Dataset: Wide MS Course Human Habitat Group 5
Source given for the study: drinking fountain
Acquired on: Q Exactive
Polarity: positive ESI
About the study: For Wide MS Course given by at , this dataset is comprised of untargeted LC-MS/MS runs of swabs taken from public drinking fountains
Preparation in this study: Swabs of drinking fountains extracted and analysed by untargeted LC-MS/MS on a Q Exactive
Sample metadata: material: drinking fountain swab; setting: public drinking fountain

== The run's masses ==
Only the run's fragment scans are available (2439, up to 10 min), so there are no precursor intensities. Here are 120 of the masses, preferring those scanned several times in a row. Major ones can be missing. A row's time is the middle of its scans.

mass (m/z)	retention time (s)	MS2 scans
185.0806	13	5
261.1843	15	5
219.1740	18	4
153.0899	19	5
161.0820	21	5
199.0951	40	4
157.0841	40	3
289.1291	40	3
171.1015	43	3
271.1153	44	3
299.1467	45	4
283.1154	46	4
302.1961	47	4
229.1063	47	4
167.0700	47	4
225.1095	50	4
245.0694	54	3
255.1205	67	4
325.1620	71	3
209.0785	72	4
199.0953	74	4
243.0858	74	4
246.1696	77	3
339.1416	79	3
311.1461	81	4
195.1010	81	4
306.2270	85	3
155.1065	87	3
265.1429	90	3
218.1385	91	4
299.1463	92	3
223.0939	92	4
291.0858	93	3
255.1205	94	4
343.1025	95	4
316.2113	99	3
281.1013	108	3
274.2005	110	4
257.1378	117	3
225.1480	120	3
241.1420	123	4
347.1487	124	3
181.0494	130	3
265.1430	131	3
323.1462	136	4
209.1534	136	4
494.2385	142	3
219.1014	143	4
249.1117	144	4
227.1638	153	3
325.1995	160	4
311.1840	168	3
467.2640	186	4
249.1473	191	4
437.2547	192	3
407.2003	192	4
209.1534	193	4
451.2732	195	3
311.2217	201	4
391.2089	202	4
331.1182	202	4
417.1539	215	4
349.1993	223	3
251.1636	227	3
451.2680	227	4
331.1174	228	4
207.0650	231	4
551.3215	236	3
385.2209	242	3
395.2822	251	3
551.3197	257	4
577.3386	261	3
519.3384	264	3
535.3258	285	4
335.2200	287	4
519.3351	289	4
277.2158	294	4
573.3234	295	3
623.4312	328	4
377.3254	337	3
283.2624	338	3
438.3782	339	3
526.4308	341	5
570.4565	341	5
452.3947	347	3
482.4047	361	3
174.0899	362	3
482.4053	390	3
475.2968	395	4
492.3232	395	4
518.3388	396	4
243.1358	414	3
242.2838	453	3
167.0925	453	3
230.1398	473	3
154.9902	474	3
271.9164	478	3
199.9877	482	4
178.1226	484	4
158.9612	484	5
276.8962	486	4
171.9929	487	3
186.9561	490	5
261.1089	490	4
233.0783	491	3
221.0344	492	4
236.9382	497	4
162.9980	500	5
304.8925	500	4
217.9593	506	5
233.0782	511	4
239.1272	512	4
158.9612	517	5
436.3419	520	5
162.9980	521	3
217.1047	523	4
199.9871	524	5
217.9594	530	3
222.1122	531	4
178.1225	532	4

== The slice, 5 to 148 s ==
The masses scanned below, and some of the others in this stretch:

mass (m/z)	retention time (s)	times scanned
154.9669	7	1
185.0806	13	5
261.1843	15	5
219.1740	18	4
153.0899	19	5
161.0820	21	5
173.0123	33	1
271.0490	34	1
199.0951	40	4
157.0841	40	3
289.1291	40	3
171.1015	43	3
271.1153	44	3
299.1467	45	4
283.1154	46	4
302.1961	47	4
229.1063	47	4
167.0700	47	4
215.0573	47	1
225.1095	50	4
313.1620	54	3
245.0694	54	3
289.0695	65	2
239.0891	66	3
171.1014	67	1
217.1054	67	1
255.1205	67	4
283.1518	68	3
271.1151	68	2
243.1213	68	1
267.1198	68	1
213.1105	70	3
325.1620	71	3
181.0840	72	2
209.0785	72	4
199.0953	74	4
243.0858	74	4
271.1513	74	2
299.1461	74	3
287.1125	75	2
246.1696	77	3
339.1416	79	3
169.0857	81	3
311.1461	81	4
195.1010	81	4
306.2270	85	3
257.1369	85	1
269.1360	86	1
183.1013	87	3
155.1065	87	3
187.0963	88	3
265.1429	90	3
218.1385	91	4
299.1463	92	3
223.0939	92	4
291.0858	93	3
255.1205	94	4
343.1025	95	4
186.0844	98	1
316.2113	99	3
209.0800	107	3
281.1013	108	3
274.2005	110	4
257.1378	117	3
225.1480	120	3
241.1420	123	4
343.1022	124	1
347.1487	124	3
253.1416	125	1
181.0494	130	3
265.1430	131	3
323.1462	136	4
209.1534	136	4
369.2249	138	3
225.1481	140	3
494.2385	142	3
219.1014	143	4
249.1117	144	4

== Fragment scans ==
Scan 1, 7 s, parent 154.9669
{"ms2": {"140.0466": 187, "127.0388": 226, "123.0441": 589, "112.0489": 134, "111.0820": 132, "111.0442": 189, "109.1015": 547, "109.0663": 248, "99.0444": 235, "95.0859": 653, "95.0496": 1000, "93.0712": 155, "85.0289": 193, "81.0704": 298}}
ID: No annotation.

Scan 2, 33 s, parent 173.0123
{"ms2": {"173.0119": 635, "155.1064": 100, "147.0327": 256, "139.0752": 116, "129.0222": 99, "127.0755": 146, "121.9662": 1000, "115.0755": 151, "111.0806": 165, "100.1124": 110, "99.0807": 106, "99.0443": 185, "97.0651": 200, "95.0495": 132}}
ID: Unassigned.

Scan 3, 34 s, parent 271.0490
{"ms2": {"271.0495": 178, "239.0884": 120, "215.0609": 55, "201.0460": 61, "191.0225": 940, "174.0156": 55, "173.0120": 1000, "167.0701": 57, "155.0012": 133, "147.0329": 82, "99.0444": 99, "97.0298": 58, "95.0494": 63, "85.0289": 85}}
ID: Small ions: 99.0444 C5H7O2+, 95.0494 C6H7O+, 85.0289 C4H5O2+.

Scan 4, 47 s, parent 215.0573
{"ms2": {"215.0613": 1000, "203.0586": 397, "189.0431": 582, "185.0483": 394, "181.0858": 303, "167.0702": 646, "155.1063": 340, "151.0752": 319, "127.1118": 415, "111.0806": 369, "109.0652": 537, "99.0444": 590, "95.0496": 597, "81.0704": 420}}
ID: Precursor loses CH2O to 185.0483. Small ions: 111.0806 C7H11O+, 109.0652 C7H9O+, 99.0444 C5H7O2+, 95.0496 C6H7O+, 81.0704 C6H9+.

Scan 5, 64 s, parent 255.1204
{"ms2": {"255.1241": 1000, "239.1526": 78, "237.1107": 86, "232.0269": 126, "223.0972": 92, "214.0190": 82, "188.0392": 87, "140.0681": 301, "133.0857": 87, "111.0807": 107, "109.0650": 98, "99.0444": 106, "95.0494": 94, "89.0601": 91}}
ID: Precursor loses H2O to 237.1107. Small ions: 111.0807 C7H11O+, 99.0444 C5H7O2+, 89.0601 C4H9O2+. Commonly read as 89.0601 (polyethylene glycol unit), though other structures fit.

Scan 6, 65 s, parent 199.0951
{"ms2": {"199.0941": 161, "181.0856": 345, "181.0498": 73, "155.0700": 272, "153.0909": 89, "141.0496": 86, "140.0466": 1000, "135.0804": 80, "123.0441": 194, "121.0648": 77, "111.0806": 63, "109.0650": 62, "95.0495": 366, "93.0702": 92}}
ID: Ion C10H15O4+, likely [M+H]+ of C10H14O4; structure open. This scan alone may not settle the call. Confidence 0.76.
Peak assignments: 93.0702: C7H9+; 95.0495: C6H7O+; 109.0650: C7H9O+ (C3H6O3 lost); 111.0806: C7H11O+ (C3H4O3 lost); 121.0648: C8H9O+ (C2H6O3 lost); 123.0441: C7H7O2+ (C3H8O2 lost); 140.0466: C7H8O3+•; 155.0700: C8H11O3+ (C2H4O lost); 181.0856: C10H13O3+ (H2O lost); 199.0941: C10H15O4+ precursor

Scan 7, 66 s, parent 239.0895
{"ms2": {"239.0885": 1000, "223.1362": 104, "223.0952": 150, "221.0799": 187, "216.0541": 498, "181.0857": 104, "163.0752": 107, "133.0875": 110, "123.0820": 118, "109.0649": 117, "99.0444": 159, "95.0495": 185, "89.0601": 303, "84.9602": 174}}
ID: Composition C10H16NaO5+; not identified further. Another ion of the same compound would help confirm this.

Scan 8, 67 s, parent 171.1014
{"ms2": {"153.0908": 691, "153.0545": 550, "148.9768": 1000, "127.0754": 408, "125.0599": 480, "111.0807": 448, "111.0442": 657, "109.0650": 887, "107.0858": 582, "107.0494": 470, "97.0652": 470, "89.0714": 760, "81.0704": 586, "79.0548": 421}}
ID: Ion C9H15O3+, likely [M+H]+ of C9H14O3; structure open. Confidence 0.96.
Peak assignments: 79.0548: C6H7+ (C3H8O3 lost); 81.0704: C6H9+ (C3H6O3 lost); 97.0652: C6H9O+ (C3H6O2 lost); 107.0494: C7H7O+; 107.0858: C8H11+ (CH2O2 + H2O lost); 109.0650: C7H9O+ (C2H6O2 lost); 111.0442: C6H7O2+ (C3H8O lost); 111.0807: C7H11O+ (C2H4O2 lost); 125.0599: C7H9O2+ (C2H6O lost); 127.0754: C7H11O2+ (C2H4O lost)

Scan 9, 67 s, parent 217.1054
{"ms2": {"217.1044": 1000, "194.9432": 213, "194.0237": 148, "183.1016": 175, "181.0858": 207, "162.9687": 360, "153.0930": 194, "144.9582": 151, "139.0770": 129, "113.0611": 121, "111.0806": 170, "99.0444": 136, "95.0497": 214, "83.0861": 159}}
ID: Precursor loses 2 H2O to 181.0858. Small ions: 111.0806 C7H11O+, 99.0444 C5H7O2+.

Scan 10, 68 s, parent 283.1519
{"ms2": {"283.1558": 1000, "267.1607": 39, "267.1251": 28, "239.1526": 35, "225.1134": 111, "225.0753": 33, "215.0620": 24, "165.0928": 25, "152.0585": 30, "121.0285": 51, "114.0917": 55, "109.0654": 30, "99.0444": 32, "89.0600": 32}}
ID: Small ions: 114.0917 C6H12NO+, 99.0444 C5H7O2+, 89.0600 C4H9O2+. Commonly read as 89.0600 (polyethylene glycol unit), though other structures fit.

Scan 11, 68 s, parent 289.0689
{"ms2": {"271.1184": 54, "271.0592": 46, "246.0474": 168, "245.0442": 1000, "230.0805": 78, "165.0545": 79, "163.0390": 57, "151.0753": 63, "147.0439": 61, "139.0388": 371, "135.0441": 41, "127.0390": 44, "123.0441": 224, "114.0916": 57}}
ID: Ranked ion formulas (unconfirmed): C15H13O6+, score 0.74. Top candidate: [M+H]+ of C15H12O6. Assuming C15H13O6+: assigned ions: 271.0592 C15H11O5+, 245.0442 C13H9O5+, 165.0545 C9H9O3+, 163.0390 C9H7O3+, 147.0439 C9H7O2+, 139.0388 C7H7O3+, 135.0441 C8H7O2+, 127.0390 C6H7O3+, 123.0441 C7H7O2+.

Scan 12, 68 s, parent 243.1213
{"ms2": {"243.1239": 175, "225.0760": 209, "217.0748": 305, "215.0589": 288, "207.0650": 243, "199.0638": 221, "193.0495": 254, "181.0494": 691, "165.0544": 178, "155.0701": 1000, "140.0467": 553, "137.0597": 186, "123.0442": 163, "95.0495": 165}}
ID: Small ions: 155.0701 C8H11O3+, 123.0442 C7H7O2+, 95.0495 C6H7O+.

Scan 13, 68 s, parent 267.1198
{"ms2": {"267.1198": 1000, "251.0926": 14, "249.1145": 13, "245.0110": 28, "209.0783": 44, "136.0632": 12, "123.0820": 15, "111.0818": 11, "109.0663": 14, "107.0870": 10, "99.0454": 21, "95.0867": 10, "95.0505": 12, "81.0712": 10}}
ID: Unknown.

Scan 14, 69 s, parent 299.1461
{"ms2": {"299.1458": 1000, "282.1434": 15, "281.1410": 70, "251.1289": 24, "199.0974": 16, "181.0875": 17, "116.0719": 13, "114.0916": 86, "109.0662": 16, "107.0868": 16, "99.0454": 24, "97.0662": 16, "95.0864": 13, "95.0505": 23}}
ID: Best ion formula, uncertain: C13H24NaO6+. This scan alone may not settle the call.

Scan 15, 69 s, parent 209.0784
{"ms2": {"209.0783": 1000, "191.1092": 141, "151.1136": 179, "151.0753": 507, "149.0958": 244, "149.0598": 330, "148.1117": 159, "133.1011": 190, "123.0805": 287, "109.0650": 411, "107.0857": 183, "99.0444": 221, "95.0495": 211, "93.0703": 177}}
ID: Best ion formula, uncertain: C9H14NaO4+. Possibly formed in the source. Confidence 0.74.
Peak assignments: 93.0703: C7H9+; 95.0495: C6H7O+; 99.0444: C5H7O2+; 107.0857: C8H11+; 109.0650: C7H9O+; 149.0598: C9H9O2+; 151.0753: C9H11O2+; 209.0783: C9H14NaO4+ precursor

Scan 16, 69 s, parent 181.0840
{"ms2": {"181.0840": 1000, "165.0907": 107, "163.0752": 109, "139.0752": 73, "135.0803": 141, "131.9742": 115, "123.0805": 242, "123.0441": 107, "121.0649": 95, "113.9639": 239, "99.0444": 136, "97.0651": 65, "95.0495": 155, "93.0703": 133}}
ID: Elutes with scan 6, and together they fit one molecule, C10H14O4, as [M+H]+ there and [M+H-H2O]+ here. From this scan alone: Best ion formula, uncertain: C8H14NaO3+. The call may need more than this one scan. Confidence 0.67.
Peak assignments: 93.0703: C7H9+; 95.0495: C6H7O+; 97.0651: C6H9O+ (C2H5NaO2 lost); 99.0444: C5H7O2+ (C3H7NaO lost); 121.0649: C8H9O+; 139.0752: C8H11O2+; 181.0840: C8H14NaO3+ precursor

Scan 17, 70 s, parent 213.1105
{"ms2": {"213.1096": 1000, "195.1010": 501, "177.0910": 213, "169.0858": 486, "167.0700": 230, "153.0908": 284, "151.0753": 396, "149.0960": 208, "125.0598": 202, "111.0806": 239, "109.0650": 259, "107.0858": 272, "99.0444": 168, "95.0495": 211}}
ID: Best ion formula, uncertain: C9H18NaO4+. The call may need more than this one scan.

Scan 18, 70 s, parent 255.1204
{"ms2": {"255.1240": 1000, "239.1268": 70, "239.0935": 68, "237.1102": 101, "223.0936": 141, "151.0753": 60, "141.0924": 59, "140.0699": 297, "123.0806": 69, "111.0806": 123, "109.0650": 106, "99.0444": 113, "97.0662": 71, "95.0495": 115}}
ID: Precursor loses H2O to 237.1102, CH4O to 223.0936. Small ions: 111.0806 C7H11O+, 99.0444 C5H7O2+.

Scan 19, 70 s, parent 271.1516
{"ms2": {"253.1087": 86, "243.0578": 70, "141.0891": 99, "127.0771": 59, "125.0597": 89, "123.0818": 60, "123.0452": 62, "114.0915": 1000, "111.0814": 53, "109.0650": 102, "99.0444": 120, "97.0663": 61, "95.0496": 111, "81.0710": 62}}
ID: Reads as inorganic or metal-containing ion. This scan alone may not settle the call. Confidence 0.70.

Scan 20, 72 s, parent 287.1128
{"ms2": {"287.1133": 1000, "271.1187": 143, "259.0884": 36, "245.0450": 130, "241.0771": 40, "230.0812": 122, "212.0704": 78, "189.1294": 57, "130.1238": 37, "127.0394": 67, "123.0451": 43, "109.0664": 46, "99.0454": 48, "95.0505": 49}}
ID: Best ion formula, uncertain: C13H19O7+. This scan alone may not settle the call.

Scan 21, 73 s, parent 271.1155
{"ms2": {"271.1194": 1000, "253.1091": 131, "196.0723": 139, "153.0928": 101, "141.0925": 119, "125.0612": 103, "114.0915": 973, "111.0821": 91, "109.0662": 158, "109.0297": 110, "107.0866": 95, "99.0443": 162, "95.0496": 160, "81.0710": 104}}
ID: Small ions: 114.0915 C6H12NO+, 99.0443 C5H7O2+, 95.0496 C6H7O+.

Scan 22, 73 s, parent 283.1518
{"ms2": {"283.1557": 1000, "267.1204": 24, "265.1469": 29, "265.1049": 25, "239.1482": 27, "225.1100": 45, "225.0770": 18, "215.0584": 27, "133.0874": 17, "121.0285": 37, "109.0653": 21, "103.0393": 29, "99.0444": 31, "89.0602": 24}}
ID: Small ions: 103.0393 C4H7O3+, 99.0444 C5H7O2+, 89.0602 C4H9O2+. Commonly read as 89.0602 (polyethylene glycol unit), though other structures fit.

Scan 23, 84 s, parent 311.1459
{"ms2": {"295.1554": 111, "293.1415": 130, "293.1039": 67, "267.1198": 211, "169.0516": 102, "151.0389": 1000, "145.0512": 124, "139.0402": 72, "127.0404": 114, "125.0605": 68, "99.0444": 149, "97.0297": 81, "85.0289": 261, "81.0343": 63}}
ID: Small ions: 99.0444 C5H7O2+, 85.0289 C4H5O2+.

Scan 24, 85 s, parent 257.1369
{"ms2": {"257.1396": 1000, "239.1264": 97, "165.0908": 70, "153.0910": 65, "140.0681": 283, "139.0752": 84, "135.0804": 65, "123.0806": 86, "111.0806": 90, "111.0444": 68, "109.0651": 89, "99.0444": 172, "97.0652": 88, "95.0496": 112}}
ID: Best ion formula, uncertain: C13H21O5+. Another ion of the same compound would help confirm this. Confidence 0.90.
Peak assignments: 95.0496: C6H7O+; 97.0652: C6H9O+; 99.0444: C5H7O2+; 109.0651: C7H9O+; 111.0444: C6H7O2+; 111.0806: C7H11O+; 139.0752: C8H11O2+; 165.0908: C10H13O2+ (C3H8O3 lost); 257.1396: C13H21O5+ precursor

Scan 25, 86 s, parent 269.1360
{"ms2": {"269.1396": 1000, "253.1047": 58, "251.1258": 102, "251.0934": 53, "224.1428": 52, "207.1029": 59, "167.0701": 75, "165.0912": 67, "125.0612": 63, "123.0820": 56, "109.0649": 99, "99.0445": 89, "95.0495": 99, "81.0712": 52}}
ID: Precursor loses H2O to 251.1258. Small ions: 99.0445 C5H7O2+.

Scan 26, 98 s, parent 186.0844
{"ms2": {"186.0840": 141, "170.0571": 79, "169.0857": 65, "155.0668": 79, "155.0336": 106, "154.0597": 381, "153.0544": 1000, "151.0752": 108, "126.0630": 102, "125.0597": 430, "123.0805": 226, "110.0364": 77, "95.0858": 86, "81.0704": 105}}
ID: Likely 3,4,5-Trimethoxyphenol, COc1cc(O)cc(OC)c1OC or a close isomer (C9H12O4, [M+H]+). Confidence 0.73. Class: Phenols. What was isolated is the M+1 isotope of that ion.

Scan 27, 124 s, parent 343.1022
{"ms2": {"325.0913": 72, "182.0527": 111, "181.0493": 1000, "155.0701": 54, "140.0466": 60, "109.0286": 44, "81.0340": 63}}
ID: [M+H-H2O]+ of C15H20O10; a weak lead is COc1cc(C(=O)OCC2OC(O)C(O)C(O)C2O)cc(OC)c1O or something close to it. Confidence 0.52. Class: Tannins.
Candidates for C15H20O10 [M+H-H2O]+, with the chance of each: 0.39 COc1cc(C(=O)OCC2OC(O)C(O)C(O)C2O)cc(OC)c1O; 0.05 Benzoic acid + 1O, 2MeO, O-Hex, COc1cc(C(=O)OC2OC(CO)C(O)C(O)C2O)cc(OC)c1O; 0.56 something else
Peak assignments: 81.0340: C5H5O+; 109.0286: C6H5O2+; 155.0701: C8H11O3+; 181.0493: C9H9O4+; 325.0913: C15H17O8+ (H2O lost)

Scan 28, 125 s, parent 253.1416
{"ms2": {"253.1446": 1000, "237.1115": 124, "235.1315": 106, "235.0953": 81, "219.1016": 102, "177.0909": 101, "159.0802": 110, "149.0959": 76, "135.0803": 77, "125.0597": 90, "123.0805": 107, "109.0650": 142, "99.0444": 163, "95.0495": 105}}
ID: Precursor loses H2O to 235.1315. Small ions: 125.0597 C7H9O2+, 99.0444 C5H7O2+.

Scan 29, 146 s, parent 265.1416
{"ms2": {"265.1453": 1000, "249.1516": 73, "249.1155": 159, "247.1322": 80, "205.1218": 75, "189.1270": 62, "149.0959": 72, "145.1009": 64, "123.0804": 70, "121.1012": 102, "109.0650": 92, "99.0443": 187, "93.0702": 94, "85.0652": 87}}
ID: Precursor loses H2O to 247.1322, C2H4O2 to 205.1218. Small ions: 145.1009 C11H13+, 109.0650 C7H9O+, 99.0443 C5H7O2+, 93.0702 C7H9+, 85.0652 C5H9O+.

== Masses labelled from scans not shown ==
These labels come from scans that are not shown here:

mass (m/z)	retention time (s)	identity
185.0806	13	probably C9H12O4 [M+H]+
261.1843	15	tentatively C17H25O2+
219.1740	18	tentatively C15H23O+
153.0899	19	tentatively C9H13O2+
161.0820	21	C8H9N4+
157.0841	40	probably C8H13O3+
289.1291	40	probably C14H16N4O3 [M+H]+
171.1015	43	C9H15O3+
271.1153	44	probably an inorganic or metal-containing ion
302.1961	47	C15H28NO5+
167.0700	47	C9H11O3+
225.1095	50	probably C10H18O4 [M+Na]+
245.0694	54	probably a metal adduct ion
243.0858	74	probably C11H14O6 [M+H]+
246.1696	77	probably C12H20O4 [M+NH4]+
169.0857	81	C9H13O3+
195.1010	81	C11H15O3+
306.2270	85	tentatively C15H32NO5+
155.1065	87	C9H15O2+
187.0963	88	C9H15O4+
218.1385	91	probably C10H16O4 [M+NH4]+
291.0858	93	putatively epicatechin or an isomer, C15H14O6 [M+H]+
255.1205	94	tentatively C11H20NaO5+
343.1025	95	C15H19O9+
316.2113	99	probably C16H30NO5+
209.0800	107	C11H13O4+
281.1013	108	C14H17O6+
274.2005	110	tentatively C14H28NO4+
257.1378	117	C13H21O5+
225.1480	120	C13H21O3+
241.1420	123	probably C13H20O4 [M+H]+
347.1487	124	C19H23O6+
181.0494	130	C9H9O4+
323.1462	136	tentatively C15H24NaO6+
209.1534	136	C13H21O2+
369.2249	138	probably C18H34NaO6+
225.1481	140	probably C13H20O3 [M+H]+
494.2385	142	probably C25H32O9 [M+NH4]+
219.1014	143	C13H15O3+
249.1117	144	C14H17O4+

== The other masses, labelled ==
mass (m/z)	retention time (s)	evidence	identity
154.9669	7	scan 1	unlabelled
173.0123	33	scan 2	unlabelled
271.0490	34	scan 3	unlabelled
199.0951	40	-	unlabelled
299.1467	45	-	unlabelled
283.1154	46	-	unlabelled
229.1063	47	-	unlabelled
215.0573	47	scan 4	unlabelled
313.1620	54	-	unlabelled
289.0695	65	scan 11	unlabelled
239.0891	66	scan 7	probably C10H16NaO5+
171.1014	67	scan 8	probably C9H14O3 [M+H]+
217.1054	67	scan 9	unlabelled
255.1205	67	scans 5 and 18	unlabelled
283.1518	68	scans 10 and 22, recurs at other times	unlabelled (perhaps background, or a peak's tail)
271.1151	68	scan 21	unlabelled
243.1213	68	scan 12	unlabelled
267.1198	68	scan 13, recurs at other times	unlabelled (perhaps background, or a peak's tail)
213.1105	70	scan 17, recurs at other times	tentatively C9H18NaO4+ (perhaps background, or a peak's tail)
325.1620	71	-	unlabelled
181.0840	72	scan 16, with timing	tentatively C8H14NaO3+, though it may just be [M+H-H2O]+ of the molecule that gives 199.0953 (C10H14O4)
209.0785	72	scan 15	tentatively C9H14NaO4+
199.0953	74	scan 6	probably C10H14O4 [M+H]+
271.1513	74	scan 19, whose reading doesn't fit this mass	unlabelled
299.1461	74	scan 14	tentatively C13H24NaO6+
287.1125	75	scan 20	tentatively C13H19O7+
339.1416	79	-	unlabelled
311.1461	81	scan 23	unlabelled
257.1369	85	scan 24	tentatively C13H21O5+
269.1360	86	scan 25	unlabelled
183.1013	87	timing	probably [M+H-H2O]+ of the molecule that gives 218.1385 (C10H16O4)
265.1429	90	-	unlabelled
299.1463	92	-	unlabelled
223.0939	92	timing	probably [M+Na]+ of the molecule that gives 218.1385 (C10H16O4)
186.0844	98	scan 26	perhaps an isotope peak of C9H13O4+
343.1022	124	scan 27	tentatively COc1cc(C(=O)OCC2OC(O)C(O)C(O)C2O)cc(OC)c1O or an isomer, C15H20O10 [M+H-H2O]+
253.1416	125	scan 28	unlabelled
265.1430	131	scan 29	unlabelled

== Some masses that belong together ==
- At 91 s, 3 masses probably come from one molecule, C10H16O4: 218.1385 [M+NH4]+, 223.0939 [M+Na]+ and 183.1013 [M+H-H2O]+.